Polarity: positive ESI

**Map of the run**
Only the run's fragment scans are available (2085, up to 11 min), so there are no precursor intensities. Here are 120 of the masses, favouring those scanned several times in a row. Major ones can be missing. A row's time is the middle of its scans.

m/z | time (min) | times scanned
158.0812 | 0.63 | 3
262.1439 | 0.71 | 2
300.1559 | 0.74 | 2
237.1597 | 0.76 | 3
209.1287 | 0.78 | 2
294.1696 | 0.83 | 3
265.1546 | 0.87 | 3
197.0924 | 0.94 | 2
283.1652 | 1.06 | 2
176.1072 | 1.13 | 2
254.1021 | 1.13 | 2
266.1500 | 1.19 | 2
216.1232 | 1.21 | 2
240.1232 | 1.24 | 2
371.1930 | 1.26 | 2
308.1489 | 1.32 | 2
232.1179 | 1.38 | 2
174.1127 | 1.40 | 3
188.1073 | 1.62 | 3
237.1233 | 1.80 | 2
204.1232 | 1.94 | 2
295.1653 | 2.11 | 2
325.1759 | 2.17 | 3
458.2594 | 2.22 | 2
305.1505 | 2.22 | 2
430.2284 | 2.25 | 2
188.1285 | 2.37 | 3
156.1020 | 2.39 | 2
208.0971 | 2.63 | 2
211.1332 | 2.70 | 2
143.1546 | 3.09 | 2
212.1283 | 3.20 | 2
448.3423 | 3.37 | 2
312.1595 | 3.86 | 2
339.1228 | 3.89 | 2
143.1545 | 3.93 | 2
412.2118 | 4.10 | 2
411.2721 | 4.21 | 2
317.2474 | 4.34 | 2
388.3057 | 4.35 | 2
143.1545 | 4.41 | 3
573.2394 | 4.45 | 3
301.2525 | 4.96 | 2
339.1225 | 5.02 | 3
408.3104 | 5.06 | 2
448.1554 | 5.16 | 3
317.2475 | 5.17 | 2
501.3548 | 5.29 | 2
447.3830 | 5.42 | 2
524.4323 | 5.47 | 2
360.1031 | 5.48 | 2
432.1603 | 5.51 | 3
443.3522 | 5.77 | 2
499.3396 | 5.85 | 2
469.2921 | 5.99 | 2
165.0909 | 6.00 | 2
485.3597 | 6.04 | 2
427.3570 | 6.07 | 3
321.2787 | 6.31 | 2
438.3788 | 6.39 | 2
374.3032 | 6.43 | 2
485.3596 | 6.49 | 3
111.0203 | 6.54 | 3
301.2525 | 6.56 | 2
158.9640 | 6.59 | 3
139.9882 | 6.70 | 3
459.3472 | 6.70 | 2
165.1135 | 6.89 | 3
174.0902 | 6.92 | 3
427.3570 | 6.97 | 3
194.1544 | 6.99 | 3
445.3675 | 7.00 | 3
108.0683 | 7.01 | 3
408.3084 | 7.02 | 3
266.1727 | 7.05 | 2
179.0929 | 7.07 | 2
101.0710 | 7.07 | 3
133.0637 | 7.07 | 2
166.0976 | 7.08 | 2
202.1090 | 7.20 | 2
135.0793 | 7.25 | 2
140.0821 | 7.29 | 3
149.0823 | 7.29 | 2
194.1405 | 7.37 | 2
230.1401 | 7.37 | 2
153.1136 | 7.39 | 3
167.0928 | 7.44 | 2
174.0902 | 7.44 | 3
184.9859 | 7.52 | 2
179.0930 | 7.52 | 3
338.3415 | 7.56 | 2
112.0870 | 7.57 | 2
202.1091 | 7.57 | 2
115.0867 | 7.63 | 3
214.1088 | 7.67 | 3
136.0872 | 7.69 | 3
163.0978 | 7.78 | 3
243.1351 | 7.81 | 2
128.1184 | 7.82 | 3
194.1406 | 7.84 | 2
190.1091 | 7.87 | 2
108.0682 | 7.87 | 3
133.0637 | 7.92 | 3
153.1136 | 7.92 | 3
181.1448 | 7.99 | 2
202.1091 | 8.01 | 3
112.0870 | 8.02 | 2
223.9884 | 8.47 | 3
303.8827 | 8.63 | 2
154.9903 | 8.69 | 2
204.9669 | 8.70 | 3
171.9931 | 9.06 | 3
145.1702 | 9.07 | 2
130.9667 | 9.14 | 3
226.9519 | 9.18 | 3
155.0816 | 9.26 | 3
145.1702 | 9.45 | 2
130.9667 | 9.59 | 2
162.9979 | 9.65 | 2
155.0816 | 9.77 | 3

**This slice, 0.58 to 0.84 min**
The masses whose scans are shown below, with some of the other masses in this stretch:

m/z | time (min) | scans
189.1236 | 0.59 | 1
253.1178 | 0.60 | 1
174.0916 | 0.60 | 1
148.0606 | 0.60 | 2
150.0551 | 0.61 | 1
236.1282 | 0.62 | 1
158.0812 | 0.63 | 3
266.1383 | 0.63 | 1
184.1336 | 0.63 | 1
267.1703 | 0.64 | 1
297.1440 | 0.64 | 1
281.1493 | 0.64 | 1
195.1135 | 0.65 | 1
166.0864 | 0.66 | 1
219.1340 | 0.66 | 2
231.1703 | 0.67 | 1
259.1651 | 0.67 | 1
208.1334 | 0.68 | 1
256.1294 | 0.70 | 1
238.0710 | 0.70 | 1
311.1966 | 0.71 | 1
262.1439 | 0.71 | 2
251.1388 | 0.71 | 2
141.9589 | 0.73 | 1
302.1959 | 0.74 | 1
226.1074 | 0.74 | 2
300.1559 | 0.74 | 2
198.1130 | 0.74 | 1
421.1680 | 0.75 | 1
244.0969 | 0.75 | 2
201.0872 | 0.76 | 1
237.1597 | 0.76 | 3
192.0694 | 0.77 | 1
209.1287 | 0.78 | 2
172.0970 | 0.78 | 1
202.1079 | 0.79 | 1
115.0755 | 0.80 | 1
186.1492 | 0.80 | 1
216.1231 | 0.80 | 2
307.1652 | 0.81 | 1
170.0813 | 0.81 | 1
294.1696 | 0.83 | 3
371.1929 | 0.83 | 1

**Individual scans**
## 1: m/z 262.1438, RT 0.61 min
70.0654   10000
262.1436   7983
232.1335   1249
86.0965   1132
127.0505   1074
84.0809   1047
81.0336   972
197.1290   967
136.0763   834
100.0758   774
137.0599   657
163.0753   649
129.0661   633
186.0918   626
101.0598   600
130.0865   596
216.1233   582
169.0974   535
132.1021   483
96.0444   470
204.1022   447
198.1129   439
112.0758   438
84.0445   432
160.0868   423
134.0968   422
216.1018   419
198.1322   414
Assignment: Ion C15H20NO3+, likely [M+H]+ of C15H19NO3; structure open. Estimated probability 0.79.
Peak formulas, by exact mass: 262.1436 = C15H20NO3+ precursor; 232.1335 = C14H18NO2+ (loss of CH2O); 216.1018 = C13H14NO2+ (loss of C2H6O); 204.1022 = C12H14NO2+ (loss of C3H6O); 198.1129 = C10H16NO3+ (loss of C5H4); 186.0918 = C12H12NO+ (loss of C3H8O2); 163.0753 = C10H11O2+ (loss of C5H9NO); 137.0599 = C8H9O2+; 136.0763 = C8H10NO+; 134.0968 = C9H12N+; 132.1021 = C6H14NO2+; 130.0865 = C6H12NO2+; 112.0758 = C6H10NO+; 101.0598 = C5H9O2+; 100.0758 = C5H10NO+; 96.0444 = C5H6NO+; 86.0965 = C5H12N+; 84.0809 = C5H10N+; 84.0445 = C4H6NO+; 81.0336 = C5H5O+; 70.0654 = C4H8N+

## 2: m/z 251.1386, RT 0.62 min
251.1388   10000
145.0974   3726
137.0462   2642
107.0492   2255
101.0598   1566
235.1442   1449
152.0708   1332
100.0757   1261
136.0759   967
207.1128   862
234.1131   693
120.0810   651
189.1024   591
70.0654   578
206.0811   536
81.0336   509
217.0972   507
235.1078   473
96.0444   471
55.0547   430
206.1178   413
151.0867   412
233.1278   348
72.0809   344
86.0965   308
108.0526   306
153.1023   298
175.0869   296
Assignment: Best ion formula, uncertain: C13H19N2O3+. Estimated probability 0.81.
Peak formulas, by exact mass: 251.1388 = C13H19N2O3+ precursor; 235.1078 = C12H15N2O3+ (loss of CH4); 234.1131 = C13H16NO3+ (loss of NH3); 233.1278 = C13H17N2O2+ (loss of H2O); 217.0972 = C12H13N2O2+; 207.1128 = C11H15N2O2+ (loss of C2H4O); 206.1178 = C12H16NO2+ (loss of CH3NO); 206.0811 = C11H12NO3+ (loss of C2H7N); 189.1024 = C11H13N2O+ (loss of C2H6O2); 175.0869 = C10H11N2O+ (loss of C3H8O2); 153.1023 = C8H13N2O+ (loss of C5H6O2); 152.0708 = C8H10NO2+ (loss of C5H9NO); 151.0867 = C8H11N2O+; 145.0974 = C6H13N2O2+; 136.0759 = C8H10NO+; 120.0810 = C8H10N+; 107.0492 = C7H7O+; 101.0598 = C5H9O2+; 100.0757 = C5H10NO+; 96.0444 = C5H6NO+; 86.0965 = C5H12N+; 81.0336 = C5H5O+; 72.0809 = C4H10N+; 70.0654 = C4H8N+; 55.0547 = C4H7+

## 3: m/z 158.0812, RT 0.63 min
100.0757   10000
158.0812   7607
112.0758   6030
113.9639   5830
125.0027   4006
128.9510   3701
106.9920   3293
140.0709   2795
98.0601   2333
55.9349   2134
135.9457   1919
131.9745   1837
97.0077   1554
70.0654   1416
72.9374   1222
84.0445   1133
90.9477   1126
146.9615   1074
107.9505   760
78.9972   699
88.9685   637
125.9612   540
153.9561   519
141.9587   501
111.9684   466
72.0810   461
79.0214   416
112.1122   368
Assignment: Ion C7H12NO3+, likely [M+H]+ of C7H11NO3; structure open.

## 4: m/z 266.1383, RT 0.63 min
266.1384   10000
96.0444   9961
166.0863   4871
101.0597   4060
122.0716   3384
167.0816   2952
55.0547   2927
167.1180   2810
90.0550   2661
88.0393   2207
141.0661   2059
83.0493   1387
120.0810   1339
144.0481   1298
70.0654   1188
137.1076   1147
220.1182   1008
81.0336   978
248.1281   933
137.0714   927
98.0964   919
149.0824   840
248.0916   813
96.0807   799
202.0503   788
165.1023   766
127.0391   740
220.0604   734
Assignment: Best ion formula, uncertain: C14H20NO4+. Estimated probability 0.56.
Peak formulas, by exact mass: 266.1384 = C14H20NO4+ precursor; 248.1281 = C14H18NO3+ (loss of H2O); 166.0863 = C9H12NO2+; 127.0391 = C6H7O3+; 120.0810 = C8H10N+; 101.0597 = C5H9O2+; 98.0964 = C6H12N+; 96.0807 = C6H10N+; 96.0444 = C5H6NO+; 90.0550 = C3H8NO2+; 88.0393 = C3H6NO2+; 83.0493 = C5H7O+; 81.0336 = C5H5O+; 70.0654 = C4H8N+; 55.0547 = C4H7+

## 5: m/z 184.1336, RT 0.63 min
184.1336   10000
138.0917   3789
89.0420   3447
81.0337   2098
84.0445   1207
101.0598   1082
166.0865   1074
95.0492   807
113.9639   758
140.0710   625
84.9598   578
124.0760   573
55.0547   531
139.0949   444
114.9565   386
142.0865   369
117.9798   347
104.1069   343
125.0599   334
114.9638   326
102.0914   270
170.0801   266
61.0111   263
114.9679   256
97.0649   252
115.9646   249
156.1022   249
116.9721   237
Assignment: Best ion formula, uncertain: C10H18NO2+. Possibly formed in the source. Estimated probability 0.59.
Peak formulas, by exact mass: 184.1336 = C10H18NO2+ precursor; 156.1022 = C8H14NO2+ (loss of C2H4); 142.0865 = C7H12NO2+ (loss of C3H6); 140.0710 = C7H10NO2+ (loss of C3H8); 138.0917 = C8H12NO+ (loss of C2H6O); 125.0599 = C7H9O2+ (loss of C3H9N); 124.0760 = C7H10NO+ (loss of C3H8O); 104.1069 = C5H14NO+ (loss of C5H4O); 102.0914 = C5H12NO+ (loss of C5H6O); 101.0598 = C5H9O2+ (loss of C5H9N); 97.0649 = C6H9O+ (loss of C4H9NO); 95.0492 = C6H7O+ (loss of C4H11NO); 84.0445 = C4H6NO+; 81.0337 = C5H5O+; 55.0547 = C4H7+

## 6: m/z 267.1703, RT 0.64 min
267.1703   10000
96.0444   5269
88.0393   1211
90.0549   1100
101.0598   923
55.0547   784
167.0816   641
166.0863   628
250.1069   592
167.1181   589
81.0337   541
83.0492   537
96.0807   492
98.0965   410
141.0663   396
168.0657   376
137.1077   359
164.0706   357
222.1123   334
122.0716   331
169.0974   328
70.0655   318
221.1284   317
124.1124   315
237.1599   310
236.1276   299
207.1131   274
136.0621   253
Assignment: Best ion formula, uncertain: C14H23N2O3+. Estimated probability 0.78.
Peak formulas, by exact mass: 267.1703 = C14H23N2O3+ precursor; 237.1599 = C13H21N2O2+ (loss of CH2O); 236.1276 = C13H18NO3+ (loss of CH5N); 222.1123 = C12H16NO3+ (loss of C2H7N); 221.1284 = C12H17N2O2+ (loss of C2H6O); 207.1131 = C11H15N2O2+ (loss of C3H8O); 169.0974 = C8H13N2O2+ (loss of C6H10O); 168.0657 = C8H10NO3+ (loss of C6H13N); 167.1181 = C9H15N2O+; 167.0816 = C8H11N2O2+; 166.0863 = C9H12NO2+; 164.0706 = C9H10NO2+; 141.0663 = C6H9N2O2+; 137.1077 = C8H13N2+; 124.1124 = C8H14N+; 101.0598 = C5H9O2+; 98.0965 = C6H12N+; 96.0807 = C6H10N+; 96.0444 = C5H6NO+; 90.0549 = C3H8NO2+; 88.0393 = C3H6NO2+; 83.0492 = C5H7O+; 81.0337 = C5H5O+; 70.0655 = C4H8N+; 55.0547 = C4H7+

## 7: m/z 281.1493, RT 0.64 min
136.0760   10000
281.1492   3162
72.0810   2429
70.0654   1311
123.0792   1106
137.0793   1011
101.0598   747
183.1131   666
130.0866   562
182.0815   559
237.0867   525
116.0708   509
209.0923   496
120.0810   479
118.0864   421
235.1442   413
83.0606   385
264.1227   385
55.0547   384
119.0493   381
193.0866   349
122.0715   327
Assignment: Tentatively Val-Tyr, CC(C)C(N)C(=O)NC(Cc1ccc(O)cc1)C(=O)O or a related isomer (C14H20N2O4, [M+H]+). Estimated probability 0.65.
Candidates for C14H20N2O4 [M+H]+, with the chance of each: Val-Tyr, CC(C)C(N)C(=O)NC(Cc1ccc(O)cc1)C(=O)O 0.21; Tyrosyl-Valine, CC(C)C(NC(=O)C(N)Cc1ccc(O)cc1)C(=O)O 0.05; something else 0.74
Peak formulas, by exact mass: 281.1492 = C14H21N2O4+ precursor; 237.0867 = C11H13N2O4+ (loss of C3H8); 235.1442 = C13H19N2O2+ (loss of CH2O2); 209.0923 = C10H13N2O3+ (loss of C4H8O); 183.1131 = C9H15N2O2+ (loss of C5H6O2); 182.0815 = C9H12NO3+ (loss of C5H9NO); 136.0760 = C8H10NO+; 130.0866 = C6H12NO2+; 120.0810 = C8H10N+; 118.0864 = C5H12NO2+; 116.0708 = C5H10NO2+; 101.0598 = C5H9O2+; 72.0810 = C4H10N+; 70.0654 = C4H8N+

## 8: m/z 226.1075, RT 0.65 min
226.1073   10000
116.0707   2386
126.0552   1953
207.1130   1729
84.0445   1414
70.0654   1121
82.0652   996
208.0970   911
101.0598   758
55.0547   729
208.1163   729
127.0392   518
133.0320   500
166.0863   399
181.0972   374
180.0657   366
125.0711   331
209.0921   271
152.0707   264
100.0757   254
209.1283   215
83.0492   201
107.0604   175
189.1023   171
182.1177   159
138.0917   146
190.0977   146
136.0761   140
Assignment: The ion is C11H16NO4+. Estimated probability 0.98.
Peak formulas, by exact mass: 226.1073 = C11H16NO4+ precursor; 208.0970 = C11H14NO3+ (loss of H2O); 182.1177 = C10H16NO2+ (loss of CO2); 180.0657 = C9H10NO3+ (loss of C2H6O); 166.0863 = C9H12NO2+ (loss of C2H4O2); 152.0707 = C8H10NO2+ (loss of C3H6O2); 138.0917 = C8H12NO+ (loss of C3H4O3); 136.0761 = C8H10NO+ (loss of C3H6O3); 127.0392 = C6H7O3+ (loss of C5H9NO); 126.0552 = C6H8NO2+; 116.0707 = C5H10NO2+; 101.0598 = C5H9O2+; 100.0757 = C5H10NO+; 84.0445 = C4H6NO+; 83.0492 = C5H7O+; 82.0652 = C5H8N+; 70.0654 = C4H8N+; 55.0547 = C4H7+

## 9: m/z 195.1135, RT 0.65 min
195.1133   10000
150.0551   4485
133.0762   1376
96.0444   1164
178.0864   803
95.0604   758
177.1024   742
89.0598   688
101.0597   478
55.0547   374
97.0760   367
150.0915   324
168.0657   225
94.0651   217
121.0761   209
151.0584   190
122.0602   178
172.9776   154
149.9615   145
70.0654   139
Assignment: Best ion formula, uncertain: C10H15N2O2+. Estimated probability 0.78.
Peak formulas, by exact mass: 195.1133 = C10H15N2O2+ precursor; 178.0864 = C10H12NO2+ (loss of NH3); 177.1024 = C10H13N2O+ (loss of H2O); 150.0915 = C9H12NO+ (loss of CH3NO); 150.0551 = C8H8NO2+ (loss of C2H7N); 133.0762 = C8H9N2+ (loss of C2H6O2); 121.0761 = C7H9N2+ (loss of C3H6O2); 101.0597 = C5H9O2+ (loss of C5H6N2); 97.0760 = C5H9N2+ (loss of C5H6O2); 96.0444 = C5H6NO+ (loss of C5H9NO); 95.0604 = C5H7N2+; 94.0651 = C6H8N+; 55.0547 = C4H7+

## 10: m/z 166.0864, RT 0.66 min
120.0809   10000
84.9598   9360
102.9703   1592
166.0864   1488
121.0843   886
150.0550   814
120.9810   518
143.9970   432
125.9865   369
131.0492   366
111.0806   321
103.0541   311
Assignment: Ion C9H12NO2+, likely [M+H]+ of C9H11NO2; structure open.

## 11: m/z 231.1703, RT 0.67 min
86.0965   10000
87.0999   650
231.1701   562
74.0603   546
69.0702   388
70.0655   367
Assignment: Tentatively H-Ile-Val-OH, CCC(C)C(N)C(=O)NC(C(=O)O)C(C)C or a related isomer (C11H22N2O3, [M+H]+). Estimated probability 0.51.
Peak formulas, by exact mass: 231.1701 = C11H23N2O3+ precursor; 86.0965 = C5H12N+; 74.0603 = C3H8NO+

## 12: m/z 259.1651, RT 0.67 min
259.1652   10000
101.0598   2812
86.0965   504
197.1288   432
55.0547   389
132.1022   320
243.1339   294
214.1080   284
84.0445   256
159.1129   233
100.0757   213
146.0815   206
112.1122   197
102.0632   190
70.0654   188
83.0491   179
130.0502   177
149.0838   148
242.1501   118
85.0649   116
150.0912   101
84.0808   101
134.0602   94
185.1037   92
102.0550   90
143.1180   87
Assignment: The ion is C12H23N2O4+. Estimated probability 0.93.
Peak formulas, by exact mass: 259.1652 = C12H23N2O4+ precursor; 243.1339 = C11H19N2O4+ (loss of CH4); 214.1080 = C10H16NO4+ (loss of C2H7N); 197.1288 = C10H17N2O2+ (loss of C2H6O2); 159.1129 = C7H15N2O2+; 146.0815 = C6H12NO3+; 132.1022 = C6H14NO2+; 130.0502 = C5H8NO3+; 112.1122 = C7H14N+; 101.0598 = C5H9O2+; 100.0757 = C5H10NO+; 86.0965 = C5H12N+; 85.0649 = C5H9O+; 84.0445 = C4H6NO+; 83.0491 = C5H7O+; 70.0654 = C4H8N+; 55.0547 = C4H7+

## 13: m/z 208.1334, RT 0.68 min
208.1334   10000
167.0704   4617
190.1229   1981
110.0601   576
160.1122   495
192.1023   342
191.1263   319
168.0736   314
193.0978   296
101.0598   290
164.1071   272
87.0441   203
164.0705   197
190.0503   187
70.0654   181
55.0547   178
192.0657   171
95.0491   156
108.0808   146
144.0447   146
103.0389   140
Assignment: Best ion formula, uncertain: C12H18NO2+. This scan alone may not settle the call.

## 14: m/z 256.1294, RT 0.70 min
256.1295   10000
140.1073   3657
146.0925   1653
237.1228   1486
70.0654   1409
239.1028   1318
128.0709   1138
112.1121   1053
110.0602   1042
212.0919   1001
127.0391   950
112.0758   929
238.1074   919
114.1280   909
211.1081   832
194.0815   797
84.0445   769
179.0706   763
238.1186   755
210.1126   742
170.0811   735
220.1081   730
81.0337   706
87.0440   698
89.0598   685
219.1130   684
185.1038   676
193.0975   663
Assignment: The ion is C11H18N3O4+. Estimated probability 0.97.
Peak formulas, by exact mass: 256.1295 = C11H18N3O4+ precursor; 239.1028 = C11H15N2O4+ (loss of NH3); 238.1186 = C11H16N3O3+ (loss of H2O); 220.1081 = C11H14N3O2+ (loss of 2 H2O); 212.0919 = C10H14NO4+ (loss of CH4N2); 211.1081 = C10H15N2O3+ (loss of CH3NO); 194.0815 = C10H12NO3+ (loss of CH6N2O); 193.0975 = C10H13N2O2+ (loss of CH5NO2); 179.0706 = C10H11O3+ (loss of CH7N3O); 170.0811 = C8H12NO3+ (loss of C3H6N2O); 146.0925 = C5H12N3O2+; 140.1073 = C8H14NO+; 128.0709 = C6H10NO2+; 127.0391 = C6H7O3+; 114.1280 = C7H16N+; 112.1121 = C7H14N+; 112.0758 = C6H10NO+; 110.0602 = C6H8NO+; 89.0598 = C4H9O2+; 87.0440 = C4H7O2+; 84.0445 = C4H6NO+; 81.0337 = C5H5O+; 70.0654 = C4H8N+

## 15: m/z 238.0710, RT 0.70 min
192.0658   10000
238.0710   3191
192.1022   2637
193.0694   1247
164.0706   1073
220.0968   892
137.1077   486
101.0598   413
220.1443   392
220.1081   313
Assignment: Ion C11H12NO5+, likely [M+H]+ of C11H11NO5; structure open. Estimated probability 0.95.
Peak formulas, by exact mass: 238.0710 = C11H12NO5+ precursor; 192.0658 = C10H10NO3+ (loss of CH2O2); 164.0706 = C9H10NO2+ (loss of C2H2O3); 101.0598 = C5H9O2+

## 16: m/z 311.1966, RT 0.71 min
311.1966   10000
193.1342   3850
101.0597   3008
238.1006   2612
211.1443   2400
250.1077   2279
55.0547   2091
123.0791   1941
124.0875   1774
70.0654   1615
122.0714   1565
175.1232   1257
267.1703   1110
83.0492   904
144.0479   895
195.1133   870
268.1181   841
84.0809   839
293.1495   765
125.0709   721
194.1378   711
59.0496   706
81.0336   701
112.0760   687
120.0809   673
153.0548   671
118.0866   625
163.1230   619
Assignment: Best ion formula, uncertain: C16H27N2O4+. Estimated probability 0.59.
Peak formulas, by exact mass: 311.1966 = C16H27N2O4+ precursor; 267.1703 = C14H23N2O3+ (loss of C2H4O); 211.1443 = C11H19N2O2+; 195.1133 = C10H15N2O2+; 193.1342 = C11H17N2O+; 175.1232 = C11H15N2+; 163.1230 = C10H15N2+; 153.0548 = C8H9O3+; 125.0709 = C6H9N2O+; 120.0809 = C8H10N+; 118.0866 = C5H12NO2+; 112.0760 = C6H10NO+; 101.0597 = C5H9O2+; 84.0809 = C5H10N+; 83.0492 = C5H7O+; 81.0336 = C5H5O+; 70.0654 = C4H8N+; 59.0496 = C3H7O+; 55.0547 = C4H7+

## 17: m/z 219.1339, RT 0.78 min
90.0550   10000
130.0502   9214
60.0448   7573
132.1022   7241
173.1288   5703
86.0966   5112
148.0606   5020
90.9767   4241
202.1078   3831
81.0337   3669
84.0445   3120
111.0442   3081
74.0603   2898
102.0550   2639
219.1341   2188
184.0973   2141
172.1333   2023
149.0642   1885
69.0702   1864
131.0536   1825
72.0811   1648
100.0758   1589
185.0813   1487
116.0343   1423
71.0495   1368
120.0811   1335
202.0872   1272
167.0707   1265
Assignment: Ion C9H19N2O4+, likely [M+H]+ of C9H18N2O4; structure open. Estimated probability 0.97.
Peak formulas, by exact mass: 219.1341 = C9H19N2O4+ precursor; 202.1078 = C9H16NO4+ (loss of NH3); 184.0973 = C9H14NO3+ (loss of H2O + NH3); 173.1288 = C8H17N2O2+ (loss of CH2O2); 148.0606 = C5H10NO4+ (loss of C4H9N); 132.1022 = C6H14NO2+ (loss of C3H5NO2); 130.0502 = C5H8NO3+ (loss of C4H11NO); 120.0811 = C8H10N+; 116.0343 = C4H6NO3+; 111.0442 = C6H7O2+; 102.0550 = C4H8NO2+; 100.0758 = C5H10NO+; 90.0550 = C3H8NO2+; 86.0966 = C5H12N+; 84.0445 = C4H6NO+; 81.0337 = C5H5O+; 74.0603 = C3H8NO+; 72.0811 = C4H10N+; 71.0495 = C4H7O+; 69.0702 = C5H9+; 60.0448 = C2H6NO+

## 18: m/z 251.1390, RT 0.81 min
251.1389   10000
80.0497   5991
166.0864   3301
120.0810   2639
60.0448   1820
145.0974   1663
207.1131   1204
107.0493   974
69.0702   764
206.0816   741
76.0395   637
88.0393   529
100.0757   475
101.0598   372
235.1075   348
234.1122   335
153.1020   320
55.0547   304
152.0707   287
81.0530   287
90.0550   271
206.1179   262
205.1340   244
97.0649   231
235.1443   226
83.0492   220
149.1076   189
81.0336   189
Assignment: The ion is C13H19N2O3+. Estimated probability 0.94.
Peak formulas, by exact mass: 251.1389 = C13H19N2O3+ precursor; 235.1075 = C12H15N2O3+ (loss of CH4); 234.1122 = C13H16NO3+ (loss of NH3); 207.1131 = C11H15N2O2+ (loss of C2H4O); 206.1179 = C12H16NO2+ (loss of CH3NO); 206.0816 = C11H12NO3+ (loss of C2H7N); 205.1340 = C12H17N2O+ (loss of CH2O2); 166.0864 = C9H12NO2+ (loss of C4H7NO); 153.1020 = C8H13N2O+ (loss of C5H6O2); 152.0707 = C8H10NO2+ (loss of C5H9NO); 145.0974 = C6H13N2O2+; 120.0810 = C8H10N+; 107.0493 = C7H7O+; 101.0598 = C5H9O2+; 100.0757 = C5H10NO+; 90.0550 = C3H8NO2+; 88.0393 = C3H6NO2+; 80.0497 = C5H6N+; 76.0395 = C2H6NO2+; 69.0702 = C5H9+; 60.0448 = C2H6NO+; 55.0547 = C4H7+

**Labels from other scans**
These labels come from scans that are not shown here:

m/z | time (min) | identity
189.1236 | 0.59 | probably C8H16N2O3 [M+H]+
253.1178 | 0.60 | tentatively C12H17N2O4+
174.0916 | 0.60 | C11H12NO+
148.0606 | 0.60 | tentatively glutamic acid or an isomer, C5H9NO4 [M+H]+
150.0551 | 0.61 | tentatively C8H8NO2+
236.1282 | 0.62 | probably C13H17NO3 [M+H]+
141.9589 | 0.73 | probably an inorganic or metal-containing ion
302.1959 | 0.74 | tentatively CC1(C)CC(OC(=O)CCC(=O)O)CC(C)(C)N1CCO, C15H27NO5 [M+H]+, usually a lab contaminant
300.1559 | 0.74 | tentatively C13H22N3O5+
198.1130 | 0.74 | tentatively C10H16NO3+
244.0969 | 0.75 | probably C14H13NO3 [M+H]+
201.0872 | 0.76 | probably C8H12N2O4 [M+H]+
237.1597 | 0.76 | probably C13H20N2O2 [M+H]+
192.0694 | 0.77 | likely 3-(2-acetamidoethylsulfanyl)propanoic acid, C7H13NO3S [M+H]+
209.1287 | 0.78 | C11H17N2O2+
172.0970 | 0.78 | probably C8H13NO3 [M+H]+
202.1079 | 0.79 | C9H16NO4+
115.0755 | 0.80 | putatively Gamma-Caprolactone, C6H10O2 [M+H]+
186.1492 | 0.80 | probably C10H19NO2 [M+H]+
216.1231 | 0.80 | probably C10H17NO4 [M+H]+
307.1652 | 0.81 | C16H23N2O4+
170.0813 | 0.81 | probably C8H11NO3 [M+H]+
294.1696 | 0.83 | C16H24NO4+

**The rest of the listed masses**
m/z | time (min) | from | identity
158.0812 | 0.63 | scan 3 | probably C7H11NO3 [M+H]+
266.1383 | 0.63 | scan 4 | tentatively C14H20NO4+
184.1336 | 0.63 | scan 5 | tentatively C10H18NO2+
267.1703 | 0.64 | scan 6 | tentatively C14H23N2O3+
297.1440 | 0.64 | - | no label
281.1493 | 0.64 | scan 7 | tentatively Val-Tyr or an isomer, C14H20N2O4 [M+H]+
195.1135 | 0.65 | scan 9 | tentatively C10H15N2O2+
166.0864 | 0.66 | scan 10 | probably C9H11NO2 [M+H]+
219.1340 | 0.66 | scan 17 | probably C9H18N2O4 [M+H]+
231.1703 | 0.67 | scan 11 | tentatively H-Ile-Val-OH or an isomer, C11H22N2O3 [M+H]+
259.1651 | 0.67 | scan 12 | C12H23N2O4+
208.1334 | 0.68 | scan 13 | tentatively C12H18NO2+
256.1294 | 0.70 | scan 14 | C11H18N3O4+
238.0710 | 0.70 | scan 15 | probably C11H11NO5 [M+H]+
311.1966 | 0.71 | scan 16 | tentatively C16H27N2O4+
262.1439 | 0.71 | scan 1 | probably C15H19NO3 [M+H]+
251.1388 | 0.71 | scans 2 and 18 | tentatively C13H19N2O3+
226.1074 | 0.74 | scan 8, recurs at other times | C11H16NO4+ (perhaps background, or a peak's tail)
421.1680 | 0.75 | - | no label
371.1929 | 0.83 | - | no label